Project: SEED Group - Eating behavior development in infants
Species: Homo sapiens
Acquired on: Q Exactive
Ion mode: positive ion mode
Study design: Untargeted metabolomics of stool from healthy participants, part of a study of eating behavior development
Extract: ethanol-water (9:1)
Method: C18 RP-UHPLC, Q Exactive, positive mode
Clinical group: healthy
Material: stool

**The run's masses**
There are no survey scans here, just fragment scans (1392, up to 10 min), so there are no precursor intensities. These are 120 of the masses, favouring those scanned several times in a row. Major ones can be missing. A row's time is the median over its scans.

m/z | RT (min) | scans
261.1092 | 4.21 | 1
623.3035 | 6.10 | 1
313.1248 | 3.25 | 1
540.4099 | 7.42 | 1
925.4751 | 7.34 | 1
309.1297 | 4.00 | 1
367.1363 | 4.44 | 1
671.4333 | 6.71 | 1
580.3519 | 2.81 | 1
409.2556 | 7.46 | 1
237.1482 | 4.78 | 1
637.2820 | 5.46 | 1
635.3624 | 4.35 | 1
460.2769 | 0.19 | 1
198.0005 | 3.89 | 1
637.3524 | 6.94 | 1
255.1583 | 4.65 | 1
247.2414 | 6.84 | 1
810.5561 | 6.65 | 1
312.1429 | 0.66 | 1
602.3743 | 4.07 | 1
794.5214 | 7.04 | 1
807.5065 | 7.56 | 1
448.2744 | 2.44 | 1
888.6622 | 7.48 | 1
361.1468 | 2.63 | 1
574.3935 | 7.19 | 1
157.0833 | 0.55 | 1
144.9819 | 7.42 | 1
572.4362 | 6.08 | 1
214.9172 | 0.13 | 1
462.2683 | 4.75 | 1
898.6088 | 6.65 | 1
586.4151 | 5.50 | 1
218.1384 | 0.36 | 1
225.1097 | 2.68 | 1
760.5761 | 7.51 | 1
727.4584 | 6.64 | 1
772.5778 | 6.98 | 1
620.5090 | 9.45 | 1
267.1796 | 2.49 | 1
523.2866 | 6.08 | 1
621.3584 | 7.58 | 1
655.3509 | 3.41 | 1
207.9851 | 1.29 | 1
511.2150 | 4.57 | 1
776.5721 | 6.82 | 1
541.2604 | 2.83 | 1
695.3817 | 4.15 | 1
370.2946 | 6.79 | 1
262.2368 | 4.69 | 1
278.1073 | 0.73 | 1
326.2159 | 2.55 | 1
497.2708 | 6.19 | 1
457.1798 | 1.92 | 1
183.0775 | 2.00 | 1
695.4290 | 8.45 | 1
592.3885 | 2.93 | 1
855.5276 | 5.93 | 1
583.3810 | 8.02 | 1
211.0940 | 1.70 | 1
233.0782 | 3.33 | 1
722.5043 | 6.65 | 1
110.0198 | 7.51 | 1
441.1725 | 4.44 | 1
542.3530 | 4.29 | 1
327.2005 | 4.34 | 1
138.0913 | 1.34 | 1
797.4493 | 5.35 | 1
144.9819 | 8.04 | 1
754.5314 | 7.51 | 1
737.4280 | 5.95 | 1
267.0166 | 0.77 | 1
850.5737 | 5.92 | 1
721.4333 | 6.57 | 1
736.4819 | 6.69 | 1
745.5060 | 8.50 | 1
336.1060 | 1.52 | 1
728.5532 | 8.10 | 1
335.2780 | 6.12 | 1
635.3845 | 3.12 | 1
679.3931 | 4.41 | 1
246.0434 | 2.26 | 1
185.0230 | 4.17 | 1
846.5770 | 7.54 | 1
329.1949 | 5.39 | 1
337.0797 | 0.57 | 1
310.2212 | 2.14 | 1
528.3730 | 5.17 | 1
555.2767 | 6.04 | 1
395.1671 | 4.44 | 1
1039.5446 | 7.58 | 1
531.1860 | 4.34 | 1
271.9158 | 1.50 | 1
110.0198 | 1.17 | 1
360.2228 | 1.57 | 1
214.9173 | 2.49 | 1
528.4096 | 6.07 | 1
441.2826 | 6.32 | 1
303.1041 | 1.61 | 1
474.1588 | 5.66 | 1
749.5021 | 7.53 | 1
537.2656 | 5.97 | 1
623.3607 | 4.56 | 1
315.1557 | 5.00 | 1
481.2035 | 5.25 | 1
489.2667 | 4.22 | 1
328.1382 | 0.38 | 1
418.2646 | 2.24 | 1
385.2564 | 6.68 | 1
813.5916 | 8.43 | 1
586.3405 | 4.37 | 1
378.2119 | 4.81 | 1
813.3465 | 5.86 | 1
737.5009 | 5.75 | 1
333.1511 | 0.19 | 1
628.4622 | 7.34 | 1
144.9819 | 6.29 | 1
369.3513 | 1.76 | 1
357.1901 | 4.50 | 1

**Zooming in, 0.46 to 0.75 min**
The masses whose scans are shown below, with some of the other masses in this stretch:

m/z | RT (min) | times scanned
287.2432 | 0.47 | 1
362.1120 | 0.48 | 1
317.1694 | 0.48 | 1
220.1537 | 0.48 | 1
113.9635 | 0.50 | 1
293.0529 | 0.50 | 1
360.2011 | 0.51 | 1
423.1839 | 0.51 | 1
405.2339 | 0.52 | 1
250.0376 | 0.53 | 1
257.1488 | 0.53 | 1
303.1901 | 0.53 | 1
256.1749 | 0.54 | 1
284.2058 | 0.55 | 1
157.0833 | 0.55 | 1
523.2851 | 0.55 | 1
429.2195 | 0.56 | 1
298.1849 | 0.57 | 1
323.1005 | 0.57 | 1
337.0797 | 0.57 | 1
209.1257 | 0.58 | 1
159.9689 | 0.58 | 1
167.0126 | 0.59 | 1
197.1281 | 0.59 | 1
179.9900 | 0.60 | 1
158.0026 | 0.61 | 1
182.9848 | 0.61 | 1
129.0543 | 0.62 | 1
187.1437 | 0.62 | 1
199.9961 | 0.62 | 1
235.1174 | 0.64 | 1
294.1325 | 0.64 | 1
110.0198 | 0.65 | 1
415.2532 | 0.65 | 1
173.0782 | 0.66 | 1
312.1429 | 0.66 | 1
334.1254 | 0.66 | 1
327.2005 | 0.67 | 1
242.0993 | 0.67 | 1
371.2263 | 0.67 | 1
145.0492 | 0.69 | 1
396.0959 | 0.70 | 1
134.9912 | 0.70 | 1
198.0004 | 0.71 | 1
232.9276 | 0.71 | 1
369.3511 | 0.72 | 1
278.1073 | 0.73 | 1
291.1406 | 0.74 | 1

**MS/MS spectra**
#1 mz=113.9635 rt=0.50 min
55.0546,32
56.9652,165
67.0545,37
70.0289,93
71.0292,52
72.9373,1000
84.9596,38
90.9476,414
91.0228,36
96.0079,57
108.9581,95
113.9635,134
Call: Likely iron adduct ion: FeC2H4NO+. Confidence 0.97.

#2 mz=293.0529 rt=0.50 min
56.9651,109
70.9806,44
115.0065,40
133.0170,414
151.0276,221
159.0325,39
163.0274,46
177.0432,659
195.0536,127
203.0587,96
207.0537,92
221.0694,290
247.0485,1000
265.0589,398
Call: Likely calcium adduct ion: CaC9H17O8+. Confidence 0.74.

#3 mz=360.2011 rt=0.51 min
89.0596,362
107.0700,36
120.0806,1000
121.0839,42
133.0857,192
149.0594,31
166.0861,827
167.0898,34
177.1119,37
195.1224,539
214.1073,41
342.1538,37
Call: Ranked ion formulas (unconfirmed): C17H30NO7+ 0.81. The first would be C17H26O7 as [M+NH4]+. Assuming C17H30NO7+: assigned product ions: 214.1073 C10H16NO4+, 195.1224 C8H19O5+, 166.0861 C9H12NO2+, 89.0596 C4H9O2+. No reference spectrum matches.

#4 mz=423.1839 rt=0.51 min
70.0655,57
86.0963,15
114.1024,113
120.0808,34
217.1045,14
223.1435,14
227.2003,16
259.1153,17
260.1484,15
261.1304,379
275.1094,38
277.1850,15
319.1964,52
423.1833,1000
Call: Losses from the precursor: C6H10O5 to 261.1304. Small ions: 120.0808 C8H10N+, 114.1024 C5H12N3+, 70.0655 C4H8N+. Possible markers: 70.0655 (proline immonium). Ranked ion formulas (unconfirmed): C23H27N4O2S+ 0.21. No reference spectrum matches.

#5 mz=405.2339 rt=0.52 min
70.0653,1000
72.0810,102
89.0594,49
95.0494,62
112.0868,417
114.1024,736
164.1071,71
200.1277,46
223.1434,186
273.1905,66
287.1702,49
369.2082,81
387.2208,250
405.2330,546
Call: Likely formula C17H32N4O7 ([M+H]+, ion C17H33N4O7+). This scan alone may not settle the call. Confidence 0.85.
Fragment ions: 405.2330 C17H33N4O7+ precursor; 287.1702 C12H23N4O4+; 223.1434 C12H19N2O2+; 200.1277 C10H18NO3+; 164.1071 C10H14NO+; 114.1024 C5H12N3+; 112.0868 C5H10N3+; 95.0494 C6H7O+; 89.0594 C4H9O2+; 72.0810 C4H10N+; 70.0653 C4H8N+

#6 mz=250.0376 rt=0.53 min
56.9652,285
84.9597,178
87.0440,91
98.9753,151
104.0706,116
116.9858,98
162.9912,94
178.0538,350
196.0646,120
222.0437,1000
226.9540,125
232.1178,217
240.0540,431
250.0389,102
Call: Likely calcium adduct ion: CaC10H12NO4+. Confidence 0.63.

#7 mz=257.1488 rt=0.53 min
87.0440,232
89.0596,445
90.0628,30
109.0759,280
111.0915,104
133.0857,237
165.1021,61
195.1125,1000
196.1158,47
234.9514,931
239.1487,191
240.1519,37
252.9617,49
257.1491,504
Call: Likely formula C12H20N2O4 ([M+H]+, ion C12H21N2O4+). This scan alone may not settle the call. Confidence 0.76.
Fragment ions: 257.1491 C12H21N2O4+ precursor; 195.1125 C10H15N2O2+ (loss of C2H6O2); 165.1021 C9H13N2O+ (loss of C3H8O3); 111.0915 C6H11N2+; 109.0759 C6H9N2+; 89.0596 C4H9O2+; 87.0440 C4H7O2+

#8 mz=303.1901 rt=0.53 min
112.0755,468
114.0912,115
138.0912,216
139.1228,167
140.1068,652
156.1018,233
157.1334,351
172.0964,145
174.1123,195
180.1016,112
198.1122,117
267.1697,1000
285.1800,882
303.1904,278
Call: Tentative composition C14H27N2O5+. This scan alone may not settle the call. Confidence 0.77.
Fragment ions: 303.1904 C14H27N2O5+ precursor; 285.1800 C14H25N2O4+ (loss of H2O); 267.1697 C14H23N2O3+ (loss of 2 H2O); 198.1122 C10H16NO3+; 174.1123 C8H16NO3+; 172.0964 C8H14NO3+; 157.1334 C8H17N2O+; 156.1018 C8H14NO2+; 140.1068 C8H14NO+; 139.1228 C8H15N2+; 138.0912 C8H12NO+; 114.0912 C6H12NO+; 112.0755 C6H10NO+

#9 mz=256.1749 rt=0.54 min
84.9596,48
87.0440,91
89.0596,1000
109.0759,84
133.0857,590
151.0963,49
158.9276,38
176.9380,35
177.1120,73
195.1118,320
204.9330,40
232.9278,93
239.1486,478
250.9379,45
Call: [M+NH4]+ of C10H22O6; probably pentaethylene glycol, OCCOCCOCCOCCOCCO or a near isomer. Confidence 0.72.
Ranked candidates for C10H22O6 [M+NH4]+: pentaethylene glycol, OCCOCCOCCOCCOCCO 44%; other 56%
Fragment ions: 239.1486 C10H23O6+ (loss of NH3); 177.1120 C8H17O4+; 151.0963 C6H15O4+; 89.0596 C4H9O2+; 87.0440 C4H7O2+

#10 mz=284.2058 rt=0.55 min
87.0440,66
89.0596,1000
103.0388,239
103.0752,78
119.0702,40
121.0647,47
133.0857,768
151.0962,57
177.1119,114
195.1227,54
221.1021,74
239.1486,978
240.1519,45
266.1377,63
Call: Tentatively 3,6,9,12,15-Pentaoxaheptadecan-1-ol, CCOCCOCCOCCOCCOCCO (C12H26O6, [M+NH4]+). Confidence 0.53.
Ranked candidates for C12H26O6 [M+NH4]+: 3,6,9,12,15-Pentaoxaheptadecan-1-ol, CCOCCOCCOCCOCCOCCO 53%; other 47%
Fragment ions: 239.1486 C10H23O6+ (loss of C2H7N); 195.1227 C8H19O5+ (loss of C4H11NO); 151.0962 C6H15O4+; 121.0647 C8H9O+; 103.0752 C5H11O2+; 103.0388 C4H7O3+; 89.0596 C4H9O2+; 87.0440 C4H7O2+

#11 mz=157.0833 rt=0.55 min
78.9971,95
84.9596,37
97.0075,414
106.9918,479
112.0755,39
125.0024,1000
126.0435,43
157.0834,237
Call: Tentative composition C6H14NaO3+. This scan alone may not settle the call. Some main peaks are unassigned, so the spectrum may be mixed.

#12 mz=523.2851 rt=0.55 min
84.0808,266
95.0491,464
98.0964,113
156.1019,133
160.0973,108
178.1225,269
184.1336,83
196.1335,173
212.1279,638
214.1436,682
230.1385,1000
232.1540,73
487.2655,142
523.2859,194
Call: Losses from the precursor: 2 H2O to 487.2655. Small ions: 160.0973 C7H14NO3+, 156.1019 C8H14NO2+, 98.0964 C6H12N+, 95.0491 C6H7O+, 84.0808 C5H10N+. Possible markers: 84.0808 (lysine or pipecolate immonium). No confident formula. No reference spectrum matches.

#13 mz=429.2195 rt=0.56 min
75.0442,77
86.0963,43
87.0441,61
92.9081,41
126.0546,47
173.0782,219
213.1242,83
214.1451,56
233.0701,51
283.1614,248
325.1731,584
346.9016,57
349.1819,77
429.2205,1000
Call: Losses from the precursor: C6H10O4 to 283.1614. Small ions: 126.0546 C6H8NO2+, 87.0441 C4H7O2+, 86.0963 C5H12N+, 75.0442 C3H7O2+. No confident formula. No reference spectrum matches.

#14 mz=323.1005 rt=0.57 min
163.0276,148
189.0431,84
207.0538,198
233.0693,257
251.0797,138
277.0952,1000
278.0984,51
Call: Reads as metal adduct ion. Confidence 0.51.

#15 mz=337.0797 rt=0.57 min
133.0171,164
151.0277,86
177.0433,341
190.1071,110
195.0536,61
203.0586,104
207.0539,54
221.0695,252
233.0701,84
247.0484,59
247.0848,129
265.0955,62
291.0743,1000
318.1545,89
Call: Reads as metal adduct ion. Confidence 0.57.

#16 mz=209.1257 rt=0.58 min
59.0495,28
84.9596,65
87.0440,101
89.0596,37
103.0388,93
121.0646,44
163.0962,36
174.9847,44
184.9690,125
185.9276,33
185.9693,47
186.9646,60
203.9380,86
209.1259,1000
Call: The ion is C9H18N2NaO2+. This ion alone may not settle the call.

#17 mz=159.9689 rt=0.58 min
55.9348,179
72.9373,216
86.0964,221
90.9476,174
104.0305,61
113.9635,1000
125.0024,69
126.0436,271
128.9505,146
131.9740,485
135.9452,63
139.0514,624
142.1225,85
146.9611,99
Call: Likely iron adduct ion: FeC3H6NO3+. Confidence 0.97.

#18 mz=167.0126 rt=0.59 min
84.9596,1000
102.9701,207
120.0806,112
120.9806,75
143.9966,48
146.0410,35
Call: Likely calcium adduct ion: CaC5H7N2O2+. Confidence 0.86.

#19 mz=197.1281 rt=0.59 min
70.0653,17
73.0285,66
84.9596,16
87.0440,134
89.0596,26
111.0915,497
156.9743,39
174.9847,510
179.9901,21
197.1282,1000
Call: Tentative composition C10H17N2O2+. Confidence 0.51.
Fragment ions: 197.1282 C10H17N2O2+ precursor; 111.0915 C6H11N2+ (loss of C4H6O2); 87.0440 C4H7O2+; 73.0285 C3H5O2+

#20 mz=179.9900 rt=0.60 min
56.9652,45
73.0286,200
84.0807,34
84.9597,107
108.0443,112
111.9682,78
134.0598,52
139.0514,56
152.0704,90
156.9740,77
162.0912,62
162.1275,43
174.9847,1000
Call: Reads as inorganic or metal-containing ion. This scan alone may not settle the call. Confidence 0.78.

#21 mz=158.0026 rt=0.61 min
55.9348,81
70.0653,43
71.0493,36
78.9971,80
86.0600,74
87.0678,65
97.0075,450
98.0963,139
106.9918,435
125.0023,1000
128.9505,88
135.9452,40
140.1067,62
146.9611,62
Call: No confident formula. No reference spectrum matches.

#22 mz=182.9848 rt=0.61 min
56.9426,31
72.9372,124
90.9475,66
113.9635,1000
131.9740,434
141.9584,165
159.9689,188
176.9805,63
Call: Reads as inorganic or metal-containing ion. Confidence 0.80.

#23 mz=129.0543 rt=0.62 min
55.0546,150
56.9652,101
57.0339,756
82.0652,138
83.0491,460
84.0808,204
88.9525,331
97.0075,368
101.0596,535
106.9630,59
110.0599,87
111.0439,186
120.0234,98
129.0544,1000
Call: Losses from the precursor: H2O to 111.0439, CO to 101.0596, CH2O2 to 83.0491, C2H2O3 to 55.0546. Small ions: 111.0439 C6H7O2+, 101.0596 C5H9O2+, 83.0491 C5H7O+, 57.0339 C3H5O+, 55.0546 C4H7+. No confident formula. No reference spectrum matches.

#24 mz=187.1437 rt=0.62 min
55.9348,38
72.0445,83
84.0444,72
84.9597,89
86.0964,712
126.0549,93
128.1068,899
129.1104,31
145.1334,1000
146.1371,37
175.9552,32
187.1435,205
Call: N-(5-acetamidopentyl)acetamide, C9H18N2O2, [M+H]+, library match (level 2). SMILES CC(=O)NCCCCCNC(C)=O.
Fragment ions: 187.1435 C9H19N2O2+ precursor; 145.1334 C7H17N2O+ (loss of C2H2O); 128.1068 C7H14NO+ (*CCCCCNC(C)=O); 86.0964 C5H12N+; 72.0445 C3H6NO+

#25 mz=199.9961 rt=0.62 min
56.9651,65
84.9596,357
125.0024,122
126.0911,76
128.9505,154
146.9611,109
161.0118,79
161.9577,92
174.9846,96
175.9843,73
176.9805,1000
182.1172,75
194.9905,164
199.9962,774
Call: Reads as inorganic or metal-containing ion. Confidence 0.80.

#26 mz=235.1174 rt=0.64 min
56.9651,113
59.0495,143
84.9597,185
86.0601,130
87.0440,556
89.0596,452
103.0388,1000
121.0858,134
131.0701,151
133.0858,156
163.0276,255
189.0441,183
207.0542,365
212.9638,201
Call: Tentative composition C10H19O6+. Confidence 0.81.
Ranked candidates: O=C1COCCOCCOCCOCCO1 as [M+H]+ (in silico) 11%; O=C(CO)OCCOCCOCCOCCO as [M+H-H2O]+ 3%; other 86%
Fragment ions: 131.0701 C6H11O3+; 121.0858 C5H13O3+; 103.0388 C4H7O3+; 89.0596 C4H9O2+; 87.0440 C4H7O2+; 59.0495 C3H7O+

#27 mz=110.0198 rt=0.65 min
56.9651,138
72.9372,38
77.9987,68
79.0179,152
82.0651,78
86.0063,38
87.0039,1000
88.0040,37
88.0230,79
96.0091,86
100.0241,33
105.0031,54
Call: Reads as inorganic or metal-containing ion. This scan alone may not settle the call. Confidence 0.89.

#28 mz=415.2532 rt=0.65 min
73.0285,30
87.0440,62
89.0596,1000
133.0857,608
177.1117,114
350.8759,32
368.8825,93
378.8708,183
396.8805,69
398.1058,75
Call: [M+H]+ of C18H38O10; probably Nonaethylene glycol, OCCOCCOCCOCCOCCOCCOCCOCCOCCO or a near isomer. Confidence 0.78. Class: Organooxygen compounds.
Ranked candidates for C18H38O10 [M+H]+: Nonaethylene glycol, OCCOCCOCCOCCOCCOCCOCCOCCOCCO 42%; other 58%
Fragment ions: 177.1117 C8H17O4+; 89.0596 C4H9O2+; 87.0440 C4H7O2+

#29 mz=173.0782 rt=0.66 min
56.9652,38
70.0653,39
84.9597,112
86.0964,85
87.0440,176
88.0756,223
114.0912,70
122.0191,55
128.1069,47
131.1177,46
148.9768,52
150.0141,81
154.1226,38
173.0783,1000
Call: The ion at 87.0440 would be the monomer if this is a proton-bound dimer. Small ions: 70.0653 C4H8N+. Possible markers: 70.0653 (proline immonium). No confident formula. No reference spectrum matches.

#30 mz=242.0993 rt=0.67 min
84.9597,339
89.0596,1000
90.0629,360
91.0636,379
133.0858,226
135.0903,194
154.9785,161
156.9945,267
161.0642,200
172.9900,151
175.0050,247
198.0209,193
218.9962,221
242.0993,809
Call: Tentative composition C9H17NNaO5+. This scan alone may not settle the call.

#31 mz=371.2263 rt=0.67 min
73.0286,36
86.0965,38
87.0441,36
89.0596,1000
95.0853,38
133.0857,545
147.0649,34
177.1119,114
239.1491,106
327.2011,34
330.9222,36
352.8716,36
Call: Likely Octaethylene glycol, OCCOCCOCCOCCOCCOCCOCCOCCO (C16H34O9, [M+H]+). Confidence 0.90.
Ranked candidates for C16H34O9 [M+H]+: Octaethylene glycol, OCCOCCOCCOCCOCCOCCOCCOCCO 90%; other 10%
Fragment ions: 239.1491 C10H23O6+ (*OCCOCCOCCOCCOCCO); 177.1119 C8H17O4+ (*CCOCCOCCOCCO); 89.0596 C4H9O2+ (*CCOCCO)

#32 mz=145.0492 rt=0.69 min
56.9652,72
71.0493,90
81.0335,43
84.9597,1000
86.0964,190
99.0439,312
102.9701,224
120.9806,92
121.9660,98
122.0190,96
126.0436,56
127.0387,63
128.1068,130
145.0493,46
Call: Losses from the precursor: CH2O2 to 99.0439. Small ions: 127.0387 C6H7O3+, 99.0439 C5H7O2+, 71.0493 C4H7O+. No confident formula. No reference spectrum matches.

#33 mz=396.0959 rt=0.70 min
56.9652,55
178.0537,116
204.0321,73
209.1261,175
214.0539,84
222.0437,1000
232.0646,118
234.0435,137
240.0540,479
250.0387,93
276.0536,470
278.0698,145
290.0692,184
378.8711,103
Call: Losses from the precursor: C6H10O5 to 234.0435. Ranked ion formulas (unconfirmed): C14H22NO10S+ 0.25. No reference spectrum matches.

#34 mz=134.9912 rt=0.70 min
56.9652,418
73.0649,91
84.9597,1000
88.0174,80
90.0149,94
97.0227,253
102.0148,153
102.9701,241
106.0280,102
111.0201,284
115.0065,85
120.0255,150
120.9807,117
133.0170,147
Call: Reads as inorganic or metal-containing ion. This scan alone may not settle the call. Confidence 0.78.

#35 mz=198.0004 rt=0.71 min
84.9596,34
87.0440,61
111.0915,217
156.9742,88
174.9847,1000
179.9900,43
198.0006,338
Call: Reads as inorganic or metal-containing ion. This scan alone may not settle the call. Confidence 0.78.

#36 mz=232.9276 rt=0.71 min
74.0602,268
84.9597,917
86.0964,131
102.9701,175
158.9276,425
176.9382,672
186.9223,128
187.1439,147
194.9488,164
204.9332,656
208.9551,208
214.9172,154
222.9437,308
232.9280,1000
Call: Reads as inorganic or metal-containing ion. Confidence 0.80.

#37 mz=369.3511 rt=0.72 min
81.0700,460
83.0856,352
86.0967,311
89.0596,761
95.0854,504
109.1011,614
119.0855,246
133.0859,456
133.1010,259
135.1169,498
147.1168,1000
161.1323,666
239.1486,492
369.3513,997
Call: Small ions: 161.1323 C12H17+, 147.1168 C11H15+, 135.1169 C10H15+, 119.0855 C9H11+, 109.1011 C8H13+, 95.0854 C7H11+, 89.0596 C4H9O2+, 86.0967 C5H12N+, 83.0856 C6H11+, 81.0700 C6H9+. Possible markers: 89.0596 (polyethylene glycol unit), 86.0967 (leucine or isoleucine immonium). No confident formula. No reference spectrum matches.

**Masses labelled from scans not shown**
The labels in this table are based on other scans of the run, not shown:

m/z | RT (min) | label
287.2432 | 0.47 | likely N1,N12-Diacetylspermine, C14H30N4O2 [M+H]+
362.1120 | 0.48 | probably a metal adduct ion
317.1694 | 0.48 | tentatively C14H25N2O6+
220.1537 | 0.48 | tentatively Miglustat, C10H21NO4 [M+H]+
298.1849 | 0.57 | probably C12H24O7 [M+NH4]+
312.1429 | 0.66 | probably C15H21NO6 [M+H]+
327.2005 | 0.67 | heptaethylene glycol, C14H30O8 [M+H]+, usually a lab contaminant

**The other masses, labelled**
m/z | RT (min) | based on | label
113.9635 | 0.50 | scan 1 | probably an iron adduct ion
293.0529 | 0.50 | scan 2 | probably a calcium adduct ion
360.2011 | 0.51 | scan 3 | unknown
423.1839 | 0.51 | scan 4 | unknown
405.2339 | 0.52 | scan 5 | probably C17H32N4O7 [M+H]+
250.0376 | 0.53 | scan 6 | probably a calcium adduct ion
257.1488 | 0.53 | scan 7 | probably C12H20N2O4 [M+H]+
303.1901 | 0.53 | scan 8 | tentatively C14H27N2O5+
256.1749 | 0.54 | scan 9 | likely pentaethylene glycol or an isomer, C10H22O6 [M+NH4]+, usually a lab contaminant
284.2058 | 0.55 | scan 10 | tentatively 3,6,9,12,15-Pentaoxaheptadecan-1-ol, C12H26O6 [M+NH4]+, usually a lab contaminant
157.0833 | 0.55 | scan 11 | tentatively C6H14NaO3+ (the spectrum may be mixed)
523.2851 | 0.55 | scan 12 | unknown
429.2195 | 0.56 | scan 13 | unknown
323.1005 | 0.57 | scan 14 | probably a metal adduct ion
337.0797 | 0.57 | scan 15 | probably a metal adduct ion
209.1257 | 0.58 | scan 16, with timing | probably [M+Na]+ of the molecule that gives 187.1437 (putatively N-(5-acetamidopentyl)acetamide)
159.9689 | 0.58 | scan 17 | probably an iron adduct ion
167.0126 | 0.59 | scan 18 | probably a calcium adduct ion
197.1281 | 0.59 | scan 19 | tentatively C10H17N2O2+
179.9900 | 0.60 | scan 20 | probably an inorganic or metal-containing ion
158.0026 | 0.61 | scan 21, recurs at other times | unknown (perhaps background, or a peak's tail)
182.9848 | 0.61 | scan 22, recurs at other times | probably an inorganic or metal-containing ion (perhaps background, or a peak's tail)
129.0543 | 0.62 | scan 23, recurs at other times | unknown (perhaps background, or a peak's tail)
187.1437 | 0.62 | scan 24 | putatively N-(5-acetamidopentyl)acetamide, C9H18N2O2 [M+H]+
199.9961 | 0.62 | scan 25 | probably an inorganic or metal-containing ion
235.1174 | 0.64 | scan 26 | tentatively C10H19O6+
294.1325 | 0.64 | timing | probably [M+H-H2O]+ of the molecule that gives 312.1429 (C15H21NO6)
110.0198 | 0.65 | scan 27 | probably an inorganic or metal-containing ion
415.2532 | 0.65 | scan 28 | likely Nonaethylene glycol or an isomer, C18H38O10 [M+H]+, usually a lab contaminant
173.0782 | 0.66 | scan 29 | unknown
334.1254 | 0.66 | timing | probably [M+Na]+ of the molecule that gives 312.1429 (C15H21NO6)
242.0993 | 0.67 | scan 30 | tentatively C9H17NNaO5+
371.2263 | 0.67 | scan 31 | likely Octaethylene glycol, C16H34O9 [M+H]+, usually a lab contaminant
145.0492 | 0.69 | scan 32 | unknown
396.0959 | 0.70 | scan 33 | unknown
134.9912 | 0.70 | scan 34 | probably an inorganic or metal-containing ion
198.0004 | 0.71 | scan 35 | probably an inorganic or metal-containing ion
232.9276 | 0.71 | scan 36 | probably an inorganic or metal-containing ion
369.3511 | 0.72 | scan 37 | unknown
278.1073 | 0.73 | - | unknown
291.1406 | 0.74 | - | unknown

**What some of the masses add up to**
- At 0.62 min, 2 masses probably come from one molecule, putatively N-(5-acetamidopentyl)acetamide (C9H18N2O2): 187.1437 [M+H]+ and 209.1257 [M+Na]+.
- At 0.66 min, 3 masses probably come from one molecule, C15H21NO6: 312.1429 [M+H]+, 334.1254 [M+Na]+ and 294.1325 [M+H-H2O]+.